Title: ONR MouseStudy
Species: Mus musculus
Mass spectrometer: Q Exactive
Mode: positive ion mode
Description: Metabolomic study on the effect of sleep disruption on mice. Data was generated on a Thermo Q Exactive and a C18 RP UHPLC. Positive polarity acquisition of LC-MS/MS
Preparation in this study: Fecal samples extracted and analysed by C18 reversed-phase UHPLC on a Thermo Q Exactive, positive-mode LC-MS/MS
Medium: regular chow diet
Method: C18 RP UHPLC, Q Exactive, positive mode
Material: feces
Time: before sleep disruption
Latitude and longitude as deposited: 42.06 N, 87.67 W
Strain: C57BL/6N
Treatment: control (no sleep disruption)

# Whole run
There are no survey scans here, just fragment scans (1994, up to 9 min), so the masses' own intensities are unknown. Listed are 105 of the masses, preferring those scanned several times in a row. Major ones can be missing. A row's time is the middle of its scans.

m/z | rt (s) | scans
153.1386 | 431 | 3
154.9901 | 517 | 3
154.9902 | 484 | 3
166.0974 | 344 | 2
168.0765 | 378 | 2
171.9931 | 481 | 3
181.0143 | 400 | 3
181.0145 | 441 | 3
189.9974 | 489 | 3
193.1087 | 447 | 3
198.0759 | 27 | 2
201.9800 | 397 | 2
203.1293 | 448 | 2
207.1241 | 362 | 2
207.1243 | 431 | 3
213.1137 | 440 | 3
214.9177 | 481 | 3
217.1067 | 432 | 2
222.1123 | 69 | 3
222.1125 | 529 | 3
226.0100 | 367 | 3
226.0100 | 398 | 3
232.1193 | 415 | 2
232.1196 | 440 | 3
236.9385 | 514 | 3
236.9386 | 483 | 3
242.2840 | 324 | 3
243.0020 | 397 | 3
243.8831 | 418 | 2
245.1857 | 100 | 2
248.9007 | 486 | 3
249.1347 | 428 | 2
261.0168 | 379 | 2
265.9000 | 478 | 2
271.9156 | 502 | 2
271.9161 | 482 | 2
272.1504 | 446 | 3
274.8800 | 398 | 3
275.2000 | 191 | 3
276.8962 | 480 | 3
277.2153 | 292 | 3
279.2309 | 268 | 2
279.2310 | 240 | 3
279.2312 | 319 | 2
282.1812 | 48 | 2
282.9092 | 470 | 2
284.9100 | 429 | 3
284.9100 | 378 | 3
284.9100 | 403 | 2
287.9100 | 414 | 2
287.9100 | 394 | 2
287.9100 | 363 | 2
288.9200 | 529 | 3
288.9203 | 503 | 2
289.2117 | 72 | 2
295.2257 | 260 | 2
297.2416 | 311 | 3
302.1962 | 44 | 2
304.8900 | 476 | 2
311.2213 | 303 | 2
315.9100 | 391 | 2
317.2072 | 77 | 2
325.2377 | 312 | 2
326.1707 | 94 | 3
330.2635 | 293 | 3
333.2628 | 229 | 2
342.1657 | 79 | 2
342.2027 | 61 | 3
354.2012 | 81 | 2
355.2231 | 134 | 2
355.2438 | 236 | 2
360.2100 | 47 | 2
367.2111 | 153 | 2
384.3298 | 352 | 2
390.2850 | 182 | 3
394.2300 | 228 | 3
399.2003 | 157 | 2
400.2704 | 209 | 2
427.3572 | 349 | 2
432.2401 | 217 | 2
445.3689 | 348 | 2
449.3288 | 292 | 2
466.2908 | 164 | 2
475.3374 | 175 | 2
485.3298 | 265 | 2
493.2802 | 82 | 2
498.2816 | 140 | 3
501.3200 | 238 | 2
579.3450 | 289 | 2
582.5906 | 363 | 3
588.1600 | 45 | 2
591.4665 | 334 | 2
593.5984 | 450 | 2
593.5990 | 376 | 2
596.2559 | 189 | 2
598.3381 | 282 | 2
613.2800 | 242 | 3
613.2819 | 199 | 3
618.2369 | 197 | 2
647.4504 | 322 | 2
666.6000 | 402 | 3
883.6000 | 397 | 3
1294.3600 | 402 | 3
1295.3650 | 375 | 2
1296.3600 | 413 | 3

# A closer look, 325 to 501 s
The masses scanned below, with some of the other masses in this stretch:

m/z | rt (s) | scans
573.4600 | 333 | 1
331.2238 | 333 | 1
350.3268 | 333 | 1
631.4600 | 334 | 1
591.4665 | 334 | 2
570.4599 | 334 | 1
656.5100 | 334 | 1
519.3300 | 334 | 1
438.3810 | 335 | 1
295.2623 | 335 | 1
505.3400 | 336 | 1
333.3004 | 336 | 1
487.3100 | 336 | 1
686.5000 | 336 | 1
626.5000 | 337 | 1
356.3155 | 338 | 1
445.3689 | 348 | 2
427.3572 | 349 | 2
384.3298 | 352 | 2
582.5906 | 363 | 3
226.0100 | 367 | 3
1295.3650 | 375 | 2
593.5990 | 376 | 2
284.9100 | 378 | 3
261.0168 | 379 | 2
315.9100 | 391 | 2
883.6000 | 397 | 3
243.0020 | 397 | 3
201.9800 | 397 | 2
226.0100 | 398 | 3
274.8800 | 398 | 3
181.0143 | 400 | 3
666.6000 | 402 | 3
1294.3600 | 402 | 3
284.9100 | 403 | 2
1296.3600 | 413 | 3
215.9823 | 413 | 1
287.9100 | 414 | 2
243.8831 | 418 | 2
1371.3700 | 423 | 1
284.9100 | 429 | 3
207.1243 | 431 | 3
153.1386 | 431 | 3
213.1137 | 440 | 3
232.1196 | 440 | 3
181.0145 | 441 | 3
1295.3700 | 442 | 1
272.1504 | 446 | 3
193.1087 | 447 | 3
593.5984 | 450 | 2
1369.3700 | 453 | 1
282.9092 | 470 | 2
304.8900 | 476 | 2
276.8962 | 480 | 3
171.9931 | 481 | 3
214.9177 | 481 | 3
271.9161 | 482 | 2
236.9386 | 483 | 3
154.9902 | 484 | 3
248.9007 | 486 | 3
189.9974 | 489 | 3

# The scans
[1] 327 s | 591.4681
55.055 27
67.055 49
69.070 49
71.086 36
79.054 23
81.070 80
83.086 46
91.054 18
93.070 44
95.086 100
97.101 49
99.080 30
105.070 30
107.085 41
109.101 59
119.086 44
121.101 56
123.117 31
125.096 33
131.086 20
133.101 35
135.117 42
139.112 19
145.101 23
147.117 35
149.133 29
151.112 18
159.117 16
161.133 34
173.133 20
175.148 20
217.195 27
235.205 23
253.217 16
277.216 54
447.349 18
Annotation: By mass alone: 173.133 C13H17+, 161.133 C12H17+, 159.117 C12H15+, 149.133 C11H17+, 147.117 C11H15+, 135.117 C10H15+, 131.086 C10H11+, 123.117 C9H15+, 119.086 C9H11+, 109.101 C8H13+, 107.085 C8H11+, 105.070 C8H9+, 97.101 C7H13+, 95.086 C7H11+, 93.070 C7H9+, 91.054 C7H7+, 83.086 C6H11+, 81.070 C6H9+, 79.054 C6H7+, 71.086 C5H11+, 69.070 C5H9+, 67.055 C5H7+, 55.055 C4H7+. Possible markers: 91.054 (benzyl or tropylium). No confident formula. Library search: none.

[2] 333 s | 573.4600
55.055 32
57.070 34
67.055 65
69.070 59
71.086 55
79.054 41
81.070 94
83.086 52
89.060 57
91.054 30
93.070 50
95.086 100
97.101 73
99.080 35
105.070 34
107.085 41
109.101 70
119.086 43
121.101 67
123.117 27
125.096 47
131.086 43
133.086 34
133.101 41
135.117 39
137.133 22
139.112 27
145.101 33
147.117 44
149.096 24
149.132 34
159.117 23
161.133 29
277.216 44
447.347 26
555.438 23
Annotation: By mass alone: 161.133 C12H17+, 159.117 C12H15+, 149.132 C11H17+, 147.117 C11H15+, 145.101 C11H13+, 137.133 C10H17+, 135.117 C10H15+, 131.086 C10H11+, 123.117 C9H15+, 119.086 C9H11+, 109.101 C8H13+, 107.085 C8H11+, 105.070 C8H9+, 97.101 C7H13+, 95.086 C7H11+, 93.070 C7H9+, 91.054 C7H7+, 89.060 C4H9O2+, 83.086 C6H11+, 81.070 C6H9+, 79.054 C6H7+, 71.086 C5H11+, 69.070 C5H9+, 67.055 C5H7+, 57.070 C4H9+, 55.055 C4H7+. Possible markers: 91.054 (benzyl or tropylium), 89.060 (polyethylene glycol unit). No confident formula. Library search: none.

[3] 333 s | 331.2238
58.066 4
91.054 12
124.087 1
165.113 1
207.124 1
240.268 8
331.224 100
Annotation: Composition C19H32NaO3+; not identified further. This ion alone may not settle the call.

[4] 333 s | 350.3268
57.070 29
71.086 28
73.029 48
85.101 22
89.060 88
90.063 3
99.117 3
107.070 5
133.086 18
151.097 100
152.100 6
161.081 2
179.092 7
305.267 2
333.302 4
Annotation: [M+NH4]+ of C19H40O4; a weak lead is 2-[2-(2-tridecoxyethoxy)ethoxy]ethanol, CCCCCCCCCCCCCOCCOCCOCCO or something close to it. Confidence 0.64. Class: Organooxygen compounds.
Peak assignments: m/z 333.302 C19H41O4+; m/z 151.097 C6H15O4+; m/z 107.070 C4H11O3+; m/z 85.101 C6H13+; m/z 73.029 C3H5O2+; m/z 71.086 C5H11+; m/z 57.070 C4H9+

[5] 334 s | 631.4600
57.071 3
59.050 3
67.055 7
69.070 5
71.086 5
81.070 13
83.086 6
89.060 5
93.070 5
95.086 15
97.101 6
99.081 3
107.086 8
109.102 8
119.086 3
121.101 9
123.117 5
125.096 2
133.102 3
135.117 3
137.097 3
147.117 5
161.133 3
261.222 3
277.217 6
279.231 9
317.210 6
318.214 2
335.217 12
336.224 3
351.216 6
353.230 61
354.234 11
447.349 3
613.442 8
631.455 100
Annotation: By mass alone: 147.117 C11H15+, 123.117 C9H15+, 109.102 C8H13+, 107.086 C8H11+, 97.101 C7H13+, 95.086 C7H11+, 93.070 C7H9+, 89.060 C4H9O2+, 83.086 C6H11+, 81.070 C6H9+, 71.086 C5H11+, 69.070 C5H9+, 67.055 C5H7+. Tentative formulas, best first: C38H63O7+ 0.17. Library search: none.

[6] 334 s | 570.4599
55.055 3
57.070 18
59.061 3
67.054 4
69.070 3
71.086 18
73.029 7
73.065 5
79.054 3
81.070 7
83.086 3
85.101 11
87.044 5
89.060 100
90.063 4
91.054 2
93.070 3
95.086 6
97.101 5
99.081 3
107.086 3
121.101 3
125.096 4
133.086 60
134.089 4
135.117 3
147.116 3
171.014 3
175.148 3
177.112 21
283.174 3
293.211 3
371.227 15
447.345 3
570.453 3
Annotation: [M+NH4]+ of C29H60O9; a weak lead is CCCCCCCCCCCCCOCCOCCOCCOCCOCCOCCOCCOCCO or something close to it. Confidence 0.52.
Peak assignments: m/z 570.453 C29H64NO9+ precursor; m/z 371.227 C16H35O9+; m/z 177.112 C8H17O4+; m/z 125.096 C8H13O+; m/z 97.101 C7H13+; m/z 95.086 C7H11+; m/z 89.060 C4H9O2+; m/z 87.044 C4H7O2+; m/z 85.101 C6H13+; m/z 81.070 C6H9+; m/z 73.065 C4H9O+; m/z 73.029 C3H5O2+; m/z 71.086 C5H11+; m/z 57.070 C4H9+

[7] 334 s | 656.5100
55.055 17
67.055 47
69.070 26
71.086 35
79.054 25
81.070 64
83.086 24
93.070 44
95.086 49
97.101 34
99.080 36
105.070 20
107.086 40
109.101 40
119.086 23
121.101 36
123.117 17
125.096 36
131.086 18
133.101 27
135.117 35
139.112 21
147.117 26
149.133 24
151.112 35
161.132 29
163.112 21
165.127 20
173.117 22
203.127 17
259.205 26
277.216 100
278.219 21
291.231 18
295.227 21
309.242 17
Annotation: Ion C37H70NO8+, likely [M+NH4]+ of C37H66O8; structure open. Confidence 0.77.
Peak assignments: m/z 309.242 C19H33O3+; m/z 295.227 C18H31O3+; m/z 291.231 C19H31O2+; m/z 277.216 C18H29O2+; m/z 259.205 C18H27O+; m/z 203.127 C10H19O4+; m/z 173.117 C9H17O3+; m/z 165.127 C11H17O+; m/z 163.112 C11H15O+; m/z 161.132 C12H17+; m/z 151.112 C10H15O+; m/z 149.133 C11H17+; m/z 147.117 C11H15+; m/z 139.112 C9H15O+; m/z 135.117 C10H15+; m/z 131.086 C10H11+; m/z 125.096 C8H13O+; m/z 123.117 C9H15+; m/z 119.086 C9H11+; m/z 109.101 C8H13+; m/z 107.086 C8H11+; m/z 105.070 C8H9+; m/z 99.080 C6H11O+; m/z 97.101 C7H13+; m/z 95.086 C7H11+; m/z 93.070 C7H9+; m/z 83.086 C6H11+; m/z 81.070 C6H9+; m/z 79.054 C6H7+; m/z 71.086 C5H11+; m/z 69.070 C5H9+; m/z 67.055 C5H7+; m/z 55.055 C4H7+

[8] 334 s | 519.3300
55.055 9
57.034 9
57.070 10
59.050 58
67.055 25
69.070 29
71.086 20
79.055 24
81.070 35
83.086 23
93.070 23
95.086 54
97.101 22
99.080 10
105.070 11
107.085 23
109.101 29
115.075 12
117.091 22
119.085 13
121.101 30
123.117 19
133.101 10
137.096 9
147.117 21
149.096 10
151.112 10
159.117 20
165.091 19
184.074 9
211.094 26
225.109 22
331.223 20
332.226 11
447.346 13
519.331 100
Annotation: Best ion formula, uncertain: C28H48NaO7+. This ion alone may not settle the call. Confidence 0.75.
Peak assignments: m/z 519.331 C28H48NaO7+ precursor; m/z 331.223 C19H32NaO3+; m/z 225.109 C10H18NaO4+; m/z 211.094 C9H16NaO4+; m/z 165.091 C10H13O2+; m/z 159.117 C12H15+; m/z 151.112 C10H15O+; m/z 149.096 C10H13O+; m/z 147.117 C11H15+; m/z 137.096 C9H13O+; m/z 123.117 C9H15+; m/z 119.085 C9H11+; m/z 117.091 C6H13O2+; m/z 115.075 C6H11O2+; m/z 109.101 C8H13+; m/z 107.085 C8H11+; m/z 105.070 C8H9+; m/z 99.080 C6H11O+; m/z 97.101 C7H13+; m/z 95.086 C7H11+; m/z 93.070 C7H9+; m/z 83.086 C6H11+; m/z 81.070 C6H9+; m/z 79.055 C6H7+; m/z 71.086 C5H11+; m/z 69.070 C5H9+; m/z 67.055 C5H7+; m/z 59.050 C3H7O+; m/z 57.070 C4H9+; m/z 57.034 C3H5O+; m/z 55.055 C4H7+

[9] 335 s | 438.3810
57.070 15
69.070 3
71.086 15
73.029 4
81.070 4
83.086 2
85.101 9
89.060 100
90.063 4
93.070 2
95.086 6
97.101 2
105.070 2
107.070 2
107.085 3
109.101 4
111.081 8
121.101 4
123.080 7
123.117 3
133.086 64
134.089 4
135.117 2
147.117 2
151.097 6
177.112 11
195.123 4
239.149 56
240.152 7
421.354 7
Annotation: Ion C23H52NO6+, likely [M+NH4]+ of C23H48O6; structure open. Confidence 0.87. Class: Organooxygen compounds.
Peak assignments: m/z 421.354 C23H49O6+; m/z 239.149 C10H23O6+; m/z 195.123 C8H19O5+; m/z 151.097 C6H15O4+; m/z 123.080 C8H11O+; m/z 111.081 C7H11O+; m/z 109.101 C8H13+; m/z 95.086 C7H11+; m/z 85.101 C6H13+; m/z 81.070 C6H9+; m/z 71.086 C5H11+; m/z 57.070 C4H9+
Chance of each structure for C23H48O6 [M+NH4]+: 2-[2-[2-[2-(2-tridecoxyethoxy)ethoxy]ethoxy]ethoxy]ethanol, CCCCCCCCCCCCCOCCOCCOCCOCCOCCO 0.13; CCCCCCCCCCCC(C)OCCOCCOCCOCCOCCO (in silico) 0.08; CCCCCCCC(CCCCC)OCCOCCOCCOCCOCCO 0.03; not listed 0.76

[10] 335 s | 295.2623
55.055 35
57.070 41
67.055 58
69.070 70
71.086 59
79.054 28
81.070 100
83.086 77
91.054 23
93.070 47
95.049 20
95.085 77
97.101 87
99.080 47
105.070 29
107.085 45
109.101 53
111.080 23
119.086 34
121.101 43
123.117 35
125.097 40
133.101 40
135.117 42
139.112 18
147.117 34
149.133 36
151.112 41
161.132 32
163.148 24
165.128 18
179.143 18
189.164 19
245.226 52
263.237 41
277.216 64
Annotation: Tentatively the lipid FA 18:1;O methyl ester (C19H36O3, [M+H-H2O]+). Confidence 0.65.
Peak assignments: m/z 263.237 C18H31O+; m/z 245.226 C18H29+; m/z 179.143 C12H19O+; m/z 165.128 C11H17O+; m/z 163.148 C12H19+; m/z 161.132 C12H17+; m/z 151.112 C10H15O+; m/z 149.133 C11H17+; m/z 147.117 C11H15+; m/z 139.112 C9H15O+; m/z 135.117 C10H15+; m/z 125.097 C8H13O+; m/z 123.117 C9H15+; m/z 119.086 C9H11+; m/z 111.080 C7H11O+; m/z 109.101 C8H13+; m/z 107.085 C8H11+; m/z 105.070 C8H9+; m/z 99.080 C6H11O+; m/z 97.101 C7H13+; m/z 95.085 C7H11+; m/z 95.049 C6H7O+; m/z 93.070 C7H9+; m/z 91.054 C7H7+; m/z 83.086 C6H11+; m/z 81.070 C6H9+; m/z 79.054 C6H7+; m/z 71.086 C5H11+; m/z 69.070 C5H9+; m/z 67.055 C5H7+; m/z 57.070 C4H9+; m/z 55.055 C4H7+

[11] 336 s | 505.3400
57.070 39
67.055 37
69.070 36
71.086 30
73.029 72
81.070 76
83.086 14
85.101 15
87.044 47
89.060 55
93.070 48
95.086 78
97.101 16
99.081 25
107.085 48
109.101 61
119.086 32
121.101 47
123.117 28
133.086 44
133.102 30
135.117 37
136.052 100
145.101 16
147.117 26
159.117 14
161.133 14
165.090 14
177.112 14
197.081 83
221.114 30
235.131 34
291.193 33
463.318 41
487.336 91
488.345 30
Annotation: By mass alone: 161.133 C12H17+, 159.117 C12H15+, 147.117 C11H15+, 145.101 C11H13+, 135.117 C10H15+, 123.117 C9H15+, 119.086 C9H11+, 109.101 C8H13+, 107.085 C8H11+, 97.101 C7H13+, 95.086 C7H11+, 93.070 C7H9+, 89.060 C4H9O2+, 87.044 C4H7O2+, 85.101 C6H13+, 83.086 C6H11+, 81.070 C6H9+, 73.029 C3H5O2+, 71.086 C5H11+, 69.070 C5H9+, 67.055 C5H7+, 57.070 C4H9+. Possible markers: 89.060 (polyethylene glycol unit). No confident formula. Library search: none.

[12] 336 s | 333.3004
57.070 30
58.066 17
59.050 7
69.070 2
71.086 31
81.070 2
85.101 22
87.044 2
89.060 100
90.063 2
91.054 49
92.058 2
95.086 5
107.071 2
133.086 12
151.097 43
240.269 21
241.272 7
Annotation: Comes out with scan 4, and the two masses fit one molecule, C19H40O4, as [M+NH4]+ there and [M+H]+ here. [M+H]+ of C19H40O4; a weak lead is 2-[2-(2-tridecoxyethoxy)ethoxy]ethanol, CCCCCCCCCCCCCOCCOCCOCCO or something close to it. Confidence 0.56. Class: Organooxygen compounds.
Peak assignments: m/z 151.097 C6H15O4+; m/z 95.086 C7H11+; m/z 91.054 C7H7+; m/z 85.101 C6H13+; m/z 71.086 C5H11+; m/z 59.050 C3H7O+; m/z 57.070 C4H9+

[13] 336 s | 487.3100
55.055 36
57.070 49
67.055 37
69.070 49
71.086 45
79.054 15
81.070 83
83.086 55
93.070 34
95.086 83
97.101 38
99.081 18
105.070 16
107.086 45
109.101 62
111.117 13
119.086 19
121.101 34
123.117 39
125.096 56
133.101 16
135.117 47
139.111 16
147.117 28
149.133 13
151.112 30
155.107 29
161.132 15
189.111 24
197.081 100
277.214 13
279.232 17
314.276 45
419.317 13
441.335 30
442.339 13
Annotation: By mass alone: 161.132 C12H17+, 151.112 C10H15O+, 149.133 C11H17+, 147.117 C11H15+, 135.117 C10H15+, 123.117 C9H15+, 119.086 C9H11+, 111.117 C8H15+, 109.101 C8H13+, 107.086 C8H11+, 105.070 C8H9+, 97.101 C7H13+, 95.086 C7H11+, 93.070 C7H9+, 83.086 C6H11+, 81.070 C6H9+, 79.054 C6H7+, 71.086 C5H11+, 69.070 C5H9+, 67.055 C5H7+, 57.070 C4H9+, 55.055 C4H7+. Tentative formulas, best first: C22H47O11+ 0.30. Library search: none.

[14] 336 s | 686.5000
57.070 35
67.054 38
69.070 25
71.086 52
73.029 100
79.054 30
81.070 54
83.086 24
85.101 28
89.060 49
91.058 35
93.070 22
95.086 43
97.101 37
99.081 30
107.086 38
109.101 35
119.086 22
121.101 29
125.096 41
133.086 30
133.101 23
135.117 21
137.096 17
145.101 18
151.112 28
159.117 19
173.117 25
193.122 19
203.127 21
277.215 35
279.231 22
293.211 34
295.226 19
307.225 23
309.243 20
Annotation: Ion C34H72NO12+, likely [M+NH4]+ of C34H68O12; structure open. A better scan would help confirm this. Confidence 0.86.
Peak assignments: m/z 309.243 C19H33O3+; m/z 307.225 C19H31O3+; m/z 295.226 C18H31O3+; m/z 293.211 C18H29O3+; m/z 279.231 C18H31O2+; m/z 277.215 C18H29O2+; m/z 203.127 C10H19O4+; m/z 193.122 C12H17O2+; m/z 173.117 C9H17O3+; m/z 159.117 C12H15+; m/z 151.112 C10H15O+; m/z 145.101 C11H13+; m/z 137.096 C9H13O+; m/z 135.117 C10H15+; m/z 125.096 C8H13O+; m/z 119.086 C9H11+; m/z 109.101 C8H13+; m/z 107.086 C8H11+; m/z 99.081 C6H11O+; m/z 97.101 C7H13+; m/z 95.086 C7H11+; m/z 93.070 C7H9+; m/z 89.060 C4H9O2+; m/z 85.101 C6H13+; m/z 83.086 C6H11+; m/z 81.070 C6H9+; m/z 79.054 C6H7+; m/z 73.029 C3H5O2+; m/z 71.086 C5H11+; m/z 69.070 C5H9+; m/z 67.054 C5H7+; m/z 57.070 C4H9+
Chance of each structure for C34H68O12 [M+NH4]+: CCCCCCCCCCCCCOCCOCCOCCOCCOCCOCCOCCOCCOCCOCCC(=O)O 0.14; CCCCCCCCCCCCCOCCOCCOCCOCCOCCOCCOCCOCCOCCOCCOC=O (in silico) 0.10; not listed 0.76

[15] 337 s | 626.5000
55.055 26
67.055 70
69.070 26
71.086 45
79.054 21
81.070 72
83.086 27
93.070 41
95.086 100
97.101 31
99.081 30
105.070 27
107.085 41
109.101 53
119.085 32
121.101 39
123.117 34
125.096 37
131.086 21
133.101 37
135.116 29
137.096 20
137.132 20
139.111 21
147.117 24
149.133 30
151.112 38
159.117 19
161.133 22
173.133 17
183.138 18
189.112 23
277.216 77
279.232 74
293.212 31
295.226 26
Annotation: Ion C36H68NO7+, likely [M+NH4]+ of C36H64O7; structure open. Confidence 0.93. Class: Fatty Acyls.
Peak assignments: m/z 295.226 C18H31O3+; m/z 293.212 C18H29O3+; m/z 279.232 C18H31O2+; m/z 277.216 C18H29O2+; m/z 189.112 C9H17O4+; m/z 183.138 C11H19O2+; m/z 173.133 C13H17+; m/z 161.133 C12H17+; m/z 159.117 C12H15+; m/z 151.112 C10H15O+; m/z 149.133 C11H17+; m/z 147.117 C11H15+; m/z 139.111 C9H15O+; m/z 137.132 C10H17+; m/z 137.096 C9H13O+; m/z 135.116 C10H15+; m/z 131.086 C10H11+; m/z 125.096 C8H13O+; m/z 123.117 C9H15+; m/z 119.085 C9H11+; m/z 109.101 C8H13+; m/z 107.085 C8H11+; m/z 105.070 C8H9+; m/z 99.081 C6H11O+; m/z 97.101 C7H13+; m/z 95.086 C7H11+; m/z 93.070 C7H9+; m/z 83.086 C6H11+; m/z 81.070 C6H9+; m/z 79.054 C6H7+; m/z 71.086 C5H11+; m/z 69.070 C5H9+; m/z 67.055 C5H7+; m/z 55.055 C4H7+

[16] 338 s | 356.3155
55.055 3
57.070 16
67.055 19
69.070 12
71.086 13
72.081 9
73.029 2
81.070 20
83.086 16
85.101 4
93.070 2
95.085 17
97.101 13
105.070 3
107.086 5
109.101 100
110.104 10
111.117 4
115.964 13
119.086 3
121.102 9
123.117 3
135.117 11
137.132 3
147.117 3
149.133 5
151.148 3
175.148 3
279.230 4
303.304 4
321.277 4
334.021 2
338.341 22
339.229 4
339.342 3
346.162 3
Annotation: Composition C21H42NO3+; not identified further. Confidence 1.00.
Peak assignments: m/z 149.133 C11H17+; m/z 135.117 C10H15+; m/z 109.101 C8H13+; m/z 107.086 C8H11+; m/z 97.101 C7H13+; m/z 95.085 C7H11+; m/z 85.101 C6H13+; m/z 83.086 C6H11+; m/z 81.070 C6H9+; m/z 72.081 C4H10N+; m/z 71.086 C5H11+; m/z 69.070 C5H9+; m/z 67.055 C5H7+; m/z 57.070 C4H9+

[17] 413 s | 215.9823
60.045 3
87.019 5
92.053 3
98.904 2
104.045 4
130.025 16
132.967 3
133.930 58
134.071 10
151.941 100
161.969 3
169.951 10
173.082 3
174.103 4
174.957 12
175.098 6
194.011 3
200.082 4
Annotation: Reads as inorganic or metal-containing ion. Confidence 0.80.

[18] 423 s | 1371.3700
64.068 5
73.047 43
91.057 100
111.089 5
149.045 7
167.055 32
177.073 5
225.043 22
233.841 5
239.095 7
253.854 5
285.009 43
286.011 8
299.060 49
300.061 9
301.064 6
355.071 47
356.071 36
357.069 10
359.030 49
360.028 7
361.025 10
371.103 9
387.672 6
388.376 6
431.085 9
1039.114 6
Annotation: Reads as siloxane background ion. Confidence 0.95.

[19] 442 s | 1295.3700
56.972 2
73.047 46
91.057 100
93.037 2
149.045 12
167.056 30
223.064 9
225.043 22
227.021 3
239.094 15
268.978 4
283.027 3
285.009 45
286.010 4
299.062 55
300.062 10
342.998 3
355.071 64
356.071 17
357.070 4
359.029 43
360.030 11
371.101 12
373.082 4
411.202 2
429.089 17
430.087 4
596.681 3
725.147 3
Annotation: Reads as siloxane background ion. Confidence 0.95.

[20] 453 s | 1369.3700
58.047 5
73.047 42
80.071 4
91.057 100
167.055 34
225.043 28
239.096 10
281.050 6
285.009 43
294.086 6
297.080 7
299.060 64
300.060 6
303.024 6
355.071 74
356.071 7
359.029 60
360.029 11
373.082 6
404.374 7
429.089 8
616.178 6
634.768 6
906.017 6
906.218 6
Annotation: Reads as siloxane background ion. Confidence 0.95.

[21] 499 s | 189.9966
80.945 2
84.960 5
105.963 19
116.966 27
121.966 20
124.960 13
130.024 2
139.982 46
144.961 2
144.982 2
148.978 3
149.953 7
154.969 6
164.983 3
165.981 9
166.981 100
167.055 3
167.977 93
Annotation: Reads as inorganic or metal-containing ion. Confidence 0.80.

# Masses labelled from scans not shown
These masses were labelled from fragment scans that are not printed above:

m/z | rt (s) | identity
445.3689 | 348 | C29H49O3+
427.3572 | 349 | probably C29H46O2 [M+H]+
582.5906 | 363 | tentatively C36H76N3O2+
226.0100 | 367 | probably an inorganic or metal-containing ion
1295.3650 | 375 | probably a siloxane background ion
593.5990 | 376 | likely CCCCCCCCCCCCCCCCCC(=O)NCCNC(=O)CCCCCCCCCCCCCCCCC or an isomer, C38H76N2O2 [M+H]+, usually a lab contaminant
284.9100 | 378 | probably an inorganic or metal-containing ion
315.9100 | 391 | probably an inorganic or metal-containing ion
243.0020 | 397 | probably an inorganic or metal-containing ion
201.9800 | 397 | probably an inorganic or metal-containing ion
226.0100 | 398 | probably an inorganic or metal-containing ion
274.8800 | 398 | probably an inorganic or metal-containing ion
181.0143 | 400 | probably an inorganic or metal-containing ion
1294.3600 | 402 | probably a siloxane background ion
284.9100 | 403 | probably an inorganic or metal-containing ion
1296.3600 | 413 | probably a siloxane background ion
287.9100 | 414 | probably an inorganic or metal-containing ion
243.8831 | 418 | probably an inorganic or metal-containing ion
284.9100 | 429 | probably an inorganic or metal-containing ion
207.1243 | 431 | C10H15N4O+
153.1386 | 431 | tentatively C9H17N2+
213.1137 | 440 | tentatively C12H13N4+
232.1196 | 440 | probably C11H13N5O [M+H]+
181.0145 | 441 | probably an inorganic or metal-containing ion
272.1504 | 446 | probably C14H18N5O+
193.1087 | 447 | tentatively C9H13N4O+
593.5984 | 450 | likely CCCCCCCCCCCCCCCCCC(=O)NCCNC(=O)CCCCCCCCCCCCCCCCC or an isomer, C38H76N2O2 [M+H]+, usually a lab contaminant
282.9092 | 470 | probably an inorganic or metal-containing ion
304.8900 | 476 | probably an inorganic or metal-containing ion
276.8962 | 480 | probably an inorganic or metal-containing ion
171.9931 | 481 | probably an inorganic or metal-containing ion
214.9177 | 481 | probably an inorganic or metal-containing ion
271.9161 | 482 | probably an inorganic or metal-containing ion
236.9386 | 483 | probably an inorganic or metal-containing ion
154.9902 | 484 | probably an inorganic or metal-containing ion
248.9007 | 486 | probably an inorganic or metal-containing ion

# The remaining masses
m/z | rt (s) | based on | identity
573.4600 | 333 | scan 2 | not assigned
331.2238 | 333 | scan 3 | probably C19H32NaO3+
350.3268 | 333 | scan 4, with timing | probably [M+NH4]+ of the molecule that gives 333.3004 (tentatively 2-[2-(2-tridecoxyethoxy)ethoxy]ethanol or an isomer), usually a lab contaminant
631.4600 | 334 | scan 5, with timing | probably [M+Na]+ of the molecule that gives 626.5000 (C36H64O7)
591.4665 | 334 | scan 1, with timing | probably [M+H-H2O]+ of the molecule that gives 626.5000 (C36H64O7)
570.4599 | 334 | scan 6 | tentatively CCCCCCCCCCCCCOCCOCCOCCOCCOCCOCCOCCOCCO or an isomer, C29H60O9 [M+NH4]+, usually a lab contaminant
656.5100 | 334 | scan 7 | probably C37H66O8 [M+NH4]+
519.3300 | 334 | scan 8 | tentatively C28H48NaO7+
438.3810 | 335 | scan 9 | probably C23H48O6 [M+NH4]+
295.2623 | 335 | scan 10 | tentatively FA 18:1;O methyl ester, C19H36O3 [M+H-H2O]+
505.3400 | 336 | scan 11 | not assigned
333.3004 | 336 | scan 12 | tentatively 2-[2-(2-tridecoxyethoxy)ethoxy]ethanol or an isomer, C19H40O4 [M+H]+, usually a lab contaminant
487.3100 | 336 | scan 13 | not assigned
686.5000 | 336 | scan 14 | probably C34H68O12 [M+NH4]+
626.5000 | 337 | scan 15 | probably C36H64O7 [M+NH4]+
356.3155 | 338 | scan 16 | C21H42NO3+
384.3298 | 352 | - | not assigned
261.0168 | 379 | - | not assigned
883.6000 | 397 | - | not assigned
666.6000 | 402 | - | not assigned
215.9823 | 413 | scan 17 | probably an inorganic or metal-containing ion
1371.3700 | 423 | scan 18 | probably a siloxane background ion
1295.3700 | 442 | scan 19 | probably a siloxane background ion
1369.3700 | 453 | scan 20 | probably a siloxane background ion
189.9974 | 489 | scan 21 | probably an inorganic or metal-containing ion

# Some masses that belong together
- At 336 s, 2 masses probably come from one molecule, tentatively 2-[2-(2-tridecoxyethoxy)ethoxy]ethanol or an isomer (C19H40O4), usually a lab contaminant: 333.3004 [M+H]+ and 350.3268 [M+NH4]+.
- At 337 s, 3 masses probably come from one molecule, C36H64O7: 626.5000 [M+NH4]+, 631.4600 [M+Na]+ and 591.4665 [M+H-H2O]+.